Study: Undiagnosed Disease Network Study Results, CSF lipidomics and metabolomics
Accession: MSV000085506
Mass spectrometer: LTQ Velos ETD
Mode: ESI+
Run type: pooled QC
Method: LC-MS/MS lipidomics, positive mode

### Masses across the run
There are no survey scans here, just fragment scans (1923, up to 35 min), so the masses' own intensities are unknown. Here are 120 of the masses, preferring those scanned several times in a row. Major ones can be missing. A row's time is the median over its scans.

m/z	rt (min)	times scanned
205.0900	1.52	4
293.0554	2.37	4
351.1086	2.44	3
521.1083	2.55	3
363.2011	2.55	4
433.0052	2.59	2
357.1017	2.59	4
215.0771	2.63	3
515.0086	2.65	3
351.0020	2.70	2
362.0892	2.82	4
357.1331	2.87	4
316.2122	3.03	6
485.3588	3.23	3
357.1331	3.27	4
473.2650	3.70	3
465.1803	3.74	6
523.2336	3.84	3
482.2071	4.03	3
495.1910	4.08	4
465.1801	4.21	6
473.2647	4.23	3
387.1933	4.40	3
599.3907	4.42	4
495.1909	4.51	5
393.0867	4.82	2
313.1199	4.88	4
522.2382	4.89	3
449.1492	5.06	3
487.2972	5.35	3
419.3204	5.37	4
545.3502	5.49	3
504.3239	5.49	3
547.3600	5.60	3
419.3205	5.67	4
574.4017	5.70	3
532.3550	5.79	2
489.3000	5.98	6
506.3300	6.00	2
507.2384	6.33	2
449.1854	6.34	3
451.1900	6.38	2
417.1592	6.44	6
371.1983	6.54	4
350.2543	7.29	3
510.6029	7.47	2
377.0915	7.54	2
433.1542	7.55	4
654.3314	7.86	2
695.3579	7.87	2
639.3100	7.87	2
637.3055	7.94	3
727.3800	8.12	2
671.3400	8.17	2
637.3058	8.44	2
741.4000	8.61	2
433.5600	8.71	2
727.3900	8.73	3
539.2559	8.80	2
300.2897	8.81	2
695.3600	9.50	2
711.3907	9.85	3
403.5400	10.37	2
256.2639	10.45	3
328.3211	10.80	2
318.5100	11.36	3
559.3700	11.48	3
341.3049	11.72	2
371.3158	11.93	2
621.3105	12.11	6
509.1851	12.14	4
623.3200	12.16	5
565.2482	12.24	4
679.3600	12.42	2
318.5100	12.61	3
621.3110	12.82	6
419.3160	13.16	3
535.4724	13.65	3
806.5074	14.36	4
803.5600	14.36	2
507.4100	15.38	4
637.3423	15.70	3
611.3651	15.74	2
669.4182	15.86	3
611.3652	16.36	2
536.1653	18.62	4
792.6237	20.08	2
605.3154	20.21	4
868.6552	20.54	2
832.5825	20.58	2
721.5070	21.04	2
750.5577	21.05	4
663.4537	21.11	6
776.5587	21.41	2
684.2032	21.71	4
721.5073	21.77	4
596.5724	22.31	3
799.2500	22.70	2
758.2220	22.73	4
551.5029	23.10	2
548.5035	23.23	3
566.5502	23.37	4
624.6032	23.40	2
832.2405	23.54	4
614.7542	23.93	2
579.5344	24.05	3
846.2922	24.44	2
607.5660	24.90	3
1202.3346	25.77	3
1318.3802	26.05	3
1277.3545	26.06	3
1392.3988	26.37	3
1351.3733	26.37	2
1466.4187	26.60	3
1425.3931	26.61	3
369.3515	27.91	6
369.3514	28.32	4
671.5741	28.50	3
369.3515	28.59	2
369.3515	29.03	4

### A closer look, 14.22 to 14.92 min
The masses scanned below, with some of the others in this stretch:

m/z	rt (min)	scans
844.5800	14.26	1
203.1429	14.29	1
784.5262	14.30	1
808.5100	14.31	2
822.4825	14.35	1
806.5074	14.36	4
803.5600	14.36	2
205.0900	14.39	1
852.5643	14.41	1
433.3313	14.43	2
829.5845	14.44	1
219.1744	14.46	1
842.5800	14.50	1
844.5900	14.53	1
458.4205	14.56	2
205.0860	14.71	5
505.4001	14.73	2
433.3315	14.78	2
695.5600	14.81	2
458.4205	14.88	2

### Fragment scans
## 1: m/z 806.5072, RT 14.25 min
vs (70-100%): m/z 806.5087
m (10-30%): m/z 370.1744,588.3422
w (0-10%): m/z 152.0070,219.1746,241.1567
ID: [M+Na]+ of C48H69N3O6; a weak lead is CC(C)Cc1cc(Cn2c(=O)n(Cc3cc(CC(C)C)c(O)c(C(C)(C)C)c3)c(=O)n(Cc3cc(CC(C)C)c(O)c(C(C)(C)C)c3)c2=O)cc(C(C)(C)C)c1O or something close to it. Confidence 0.51. Likely class: Benzene and substituted derivatives.
Annotated peaks: 152.0070 = C3H3N3NaO3+; 219.1746 = C15H23O+; 241.1567 = C15H22NaO+; 370.1744 = C18H25N3NaO4+; 806.5087 = precursor

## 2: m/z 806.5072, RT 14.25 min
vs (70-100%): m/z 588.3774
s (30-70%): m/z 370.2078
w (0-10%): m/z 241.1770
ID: Likely formula C48H69N3O6 ([M+Na]+, ion C48H69N3NaO6+). This scan alone may not settle the call. Confidence 0.75.
Annotated peaks: 241.1770 = C12H26NaO3+; 588.3774 = C34H51N3NaO4+

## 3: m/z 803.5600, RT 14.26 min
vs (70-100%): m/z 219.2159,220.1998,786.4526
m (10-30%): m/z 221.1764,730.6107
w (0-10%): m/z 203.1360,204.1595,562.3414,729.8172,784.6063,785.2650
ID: Best ion formula, uncertain: C48H73N4O6+. What was isolated is the M+2 isotope of that ion.

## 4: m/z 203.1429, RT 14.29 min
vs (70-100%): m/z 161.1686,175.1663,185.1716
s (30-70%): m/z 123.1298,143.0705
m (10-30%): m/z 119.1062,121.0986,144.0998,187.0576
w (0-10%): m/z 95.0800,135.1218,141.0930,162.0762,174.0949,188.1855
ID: Best ion formula, uncertain: C14H19O+. This scan alone may not settle the call. Some main peaks are unassigned, so the spectrum may be mixed.

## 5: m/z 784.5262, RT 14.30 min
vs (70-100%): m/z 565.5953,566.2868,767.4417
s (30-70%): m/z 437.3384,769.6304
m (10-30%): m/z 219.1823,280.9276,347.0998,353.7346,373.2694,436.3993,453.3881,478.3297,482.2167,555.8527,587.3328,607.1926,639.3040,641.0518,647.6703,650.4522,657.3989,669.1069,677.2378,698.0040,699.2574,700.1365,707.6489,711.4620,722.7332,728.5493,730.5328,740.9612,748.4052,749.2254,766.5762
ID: Appears at about the same time as scan 1, and together they fit one molecule, C48H69N3O6, as [M+Na]+ there and [M+H]+ here. The ion is then C48H70N3O6+.

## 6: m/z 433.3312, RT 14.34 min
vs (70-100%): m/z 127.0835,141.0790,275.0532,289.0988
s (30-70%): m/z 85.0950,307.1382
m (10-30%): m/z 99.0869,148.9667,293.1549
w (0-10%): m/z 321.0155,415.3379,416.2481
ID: Best ion formula, uncertain: C27H45O4+. This scan alone may not settle the call. Some main peaks are unassigned, so the spectrum may be mixed.

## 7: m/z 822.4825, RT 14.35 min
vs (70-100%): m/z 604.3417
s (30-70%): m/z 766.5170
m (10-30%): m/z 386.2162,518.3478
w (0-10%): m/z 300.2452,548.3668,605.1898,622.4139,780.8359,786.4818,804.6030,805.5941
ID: Comes out with scan 1, and the two masses fit one molecule, C48H69N3O6, as [M+Na]+ there and [M+K]+ here. Going by this scan only: [M+K]+ of C48H69N3O6; a weak lead is Irganox 3114, CC(C)(C)c1cc(Cn2c(=O)n(Cc3cc(C(C)(C)C)c(O)c(C(C)(C)C)c3)c(=O)n(Cc3cc(C(C)(C)C)c(O)c(C(C)(C)C)c3)c2=O)cc(C(C)(C)C)c1O or something close to it. Another ion of the same compound would help confirm this. Confidence 0.56.
Annotated peaks: 518.3478 = C30H48NO6+; 548.3668 = C37H51KN+; 604.3417 = C35H51KNO5+; 766.5170 = C48H68N3O5+

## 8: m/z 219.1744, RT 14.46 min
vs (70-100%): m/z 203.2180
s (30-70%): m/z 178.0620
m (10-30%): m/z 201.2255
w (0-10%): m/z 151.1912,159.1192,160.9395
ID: Best ion formula, uncertain: C15H23O+. This scan alone may not settle the call. Some main peaks are unassigned, so the spectrum may be mixed.

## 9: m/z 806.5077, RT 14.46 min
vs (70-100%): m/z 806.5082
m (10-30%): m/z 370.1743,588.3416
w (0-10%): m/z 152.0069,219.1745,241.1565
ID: [M+Na]+ of C48H69N3O6; a weak lead is CC(C)Cc1cc(Cn2c(=O)n(Cc3cc(CC(C)C)c(O)c(C(C)(C)C)c3)c(=O)n(Cc3cc(CC(C)C)c(O)c(C(C)(C)C)c3)c2=O)cc(C(C)(C)C)c1O or something close to it. Confidence 0.51. Likely class: Benzene and substituted derivatives.
Annotated peaks: 152.0069 = C3H3N3NaO3+; 219.1745 = C15H23O+; 241.1565 = C15H22NaO+; 370.1743 = C18H25N3NaO4+; 806.5082 = precursor

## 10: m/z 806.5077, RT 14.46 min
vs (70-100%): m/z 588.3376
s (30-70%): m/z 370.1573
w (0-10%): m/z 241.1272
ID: Best ion formula, uncertain: C48H69N3NaO6+. This scan alone may not settle the call.

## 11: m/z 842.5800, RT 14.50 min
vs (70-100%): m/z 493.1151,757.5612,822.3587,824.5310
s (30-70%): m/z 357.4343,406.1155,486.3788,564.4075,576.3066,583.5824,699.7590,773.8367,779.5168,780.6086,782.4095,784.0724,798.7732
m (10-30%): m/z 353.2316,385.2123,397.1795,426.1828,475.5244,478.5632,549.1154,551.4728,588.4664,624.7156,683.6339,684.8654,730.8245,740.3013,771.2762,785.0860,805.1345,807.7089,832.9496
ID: Best ion formula, uncertain: C50H76N5O6+. Another ion of the same compound would help confirm this.

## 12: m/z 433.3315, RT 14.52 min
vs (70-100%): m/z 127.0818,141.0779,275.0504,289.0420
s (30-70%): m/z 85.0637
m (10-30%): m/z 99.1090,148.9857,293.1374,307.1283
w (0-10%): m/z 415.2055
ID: Best ion formula, uncertain: C27H45O4+. This scan alone may not settle the call. Some main peaks are unassigned, so the spectrum may be mixed.

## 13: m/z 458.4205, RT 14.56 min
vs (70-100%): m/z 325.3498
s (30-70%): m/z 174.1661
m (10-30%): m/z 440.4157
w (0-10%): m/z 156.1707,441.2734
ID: The ion is C27H56NO4+. This scan alone may not settle the call. Some main peaks are unassigned, so the spectrum may be mixed.

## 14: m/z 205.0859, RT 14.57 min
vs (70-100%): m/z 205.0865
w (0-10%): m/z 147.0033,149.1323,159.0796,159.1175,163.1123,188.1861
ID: Best ion formula, uncertain: C12H13O3+.

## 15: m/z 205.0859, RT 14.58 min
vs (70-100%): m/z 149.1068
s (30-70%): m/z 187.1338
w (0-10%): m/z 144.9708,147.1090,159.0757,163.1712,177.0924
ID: Best ion formula, uncertain: C12H13O3+. This scan alone may not settle the call. Some main peaks are unassigned, so the spectrum may be mixed.

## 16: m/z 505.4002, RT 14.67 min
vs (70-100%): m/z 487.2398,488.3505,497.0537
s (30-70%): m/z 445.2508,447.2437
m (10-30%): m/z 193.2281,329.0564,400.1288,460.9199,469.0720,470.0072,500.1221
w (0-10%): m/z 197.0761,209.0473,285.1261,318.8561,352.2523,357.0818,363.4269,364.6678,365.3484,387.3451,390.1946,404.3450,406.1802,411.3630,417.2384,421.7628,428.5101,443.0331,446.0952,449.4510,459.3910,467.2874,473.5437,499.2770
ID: Best ion formula, uncertain: C30H53N2O4+. This scan alone may not settle the call. Some main peaks are unassigned, so the spectrum may be mixed.

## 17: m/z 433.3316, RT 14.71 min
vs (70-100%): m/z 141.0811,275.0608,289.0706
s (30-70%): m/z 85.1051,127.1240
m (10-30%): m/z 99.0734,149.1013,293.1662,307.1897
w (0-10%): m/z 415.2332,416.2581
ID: Best ion formula, uncertain: C27H45O4+. This scan alone may not settle the call. Some main peaks are unassigned, so the spectrum may be mixed.

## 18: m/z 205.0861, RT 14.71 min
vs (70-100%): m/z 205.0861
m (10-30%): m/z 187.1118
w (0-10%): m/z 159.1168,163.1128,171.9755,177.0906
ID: Best ion formula, uncertain: C12H13O3+.

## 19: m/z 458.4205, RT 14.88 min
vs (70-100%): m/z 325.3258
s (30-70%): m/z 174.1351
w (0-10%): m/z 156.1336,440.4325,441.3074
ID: Best ion formula, uncertain: C27H56NO4+. This scan alone may not settle the call. Some main peaks are unassigned, so the spectrum may be mixed.

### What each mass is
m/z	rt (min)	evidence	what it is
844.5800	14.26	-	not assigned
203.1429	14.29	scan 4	tentatively C14H19O+ (the spectrum may be mixed)
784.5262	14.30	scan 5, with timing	probably [M+H]+ of the molecule that gives 806.5074 (C48H69N3O6), usually a lab contaminant
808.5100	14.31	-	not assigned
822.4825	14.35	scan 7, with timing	tentatively Irganox 3114 or an isomer, C48H69N3O6 [M+K]+, usually a lab contaminant, though it may just be [M+K]+ of the molecule that gives 806.5074 (C48H69N3O6), usually a lab contaminant
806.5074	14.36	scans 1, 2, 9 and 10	tentatively CC(C)Cc1cc(Cn2c(=O)n(Cc3cc(CC(C)C)c(O)c(C(C)(C)C)c3)c(=O)n(Cc3cc(CC(C)C)c(O)c(C(C)(C)C)c3)c2=O)cc(C(C)(C)C)c1O or an isomer, C48H69N3O6 [M+Na]+, usually a lab contaminant
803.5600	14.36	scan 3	perhaps an isotope peak of C48H73N4O6+
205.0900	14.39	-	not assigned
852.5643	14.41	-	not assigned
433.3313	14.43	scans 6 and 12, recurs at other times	tentatively C27H45O4+ (the spectrum may be mixed) (perhaps background, or a peak's tail)
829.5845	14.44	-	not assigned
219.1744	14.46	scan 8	tentatively C15H23O+ (the spectrum may be mixed)
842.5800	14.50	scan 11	tentatively C50H76N5O6+
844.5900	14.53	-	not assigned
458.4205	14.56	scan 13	probably C27H56NO4+ (the spectrum may be mixed)
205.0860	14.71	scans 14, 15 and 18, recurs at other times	tentatively C12H13O3+ (perhaps background, or a peak's tail)
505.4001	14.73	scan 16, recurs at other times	tentatively C30H53N2O4+ (the spectrum may be mixed) (perhaps background, or a peak's tail)
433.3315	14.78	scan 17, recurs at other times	tentatively C27H45O4+ (the spectrum may be mixed) (perhaps background, or a peak's tail)
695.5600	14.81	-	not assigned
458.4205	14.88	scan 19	tentatively C27H56NO4+ (the spectrum may be mixed)

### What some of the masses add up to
- At 14.36 min, 2 masses probably come from one molecule, tentatively CC(C)Cc1cc(Cn2c(=O)n(Cc3cc(CC(C)C)c(O)c(C(C)(C)C)c3)c(=O)n(Cc3cc(CC(C)C)c(O)c(C(C)(C)C)c3)c2=O)cc(C(C)(C)C)c1O or an isomer (C48H69N3O6), usually a lab contaminant: 806.5074 [M+Na]+ and 784.5262 [M+H]+.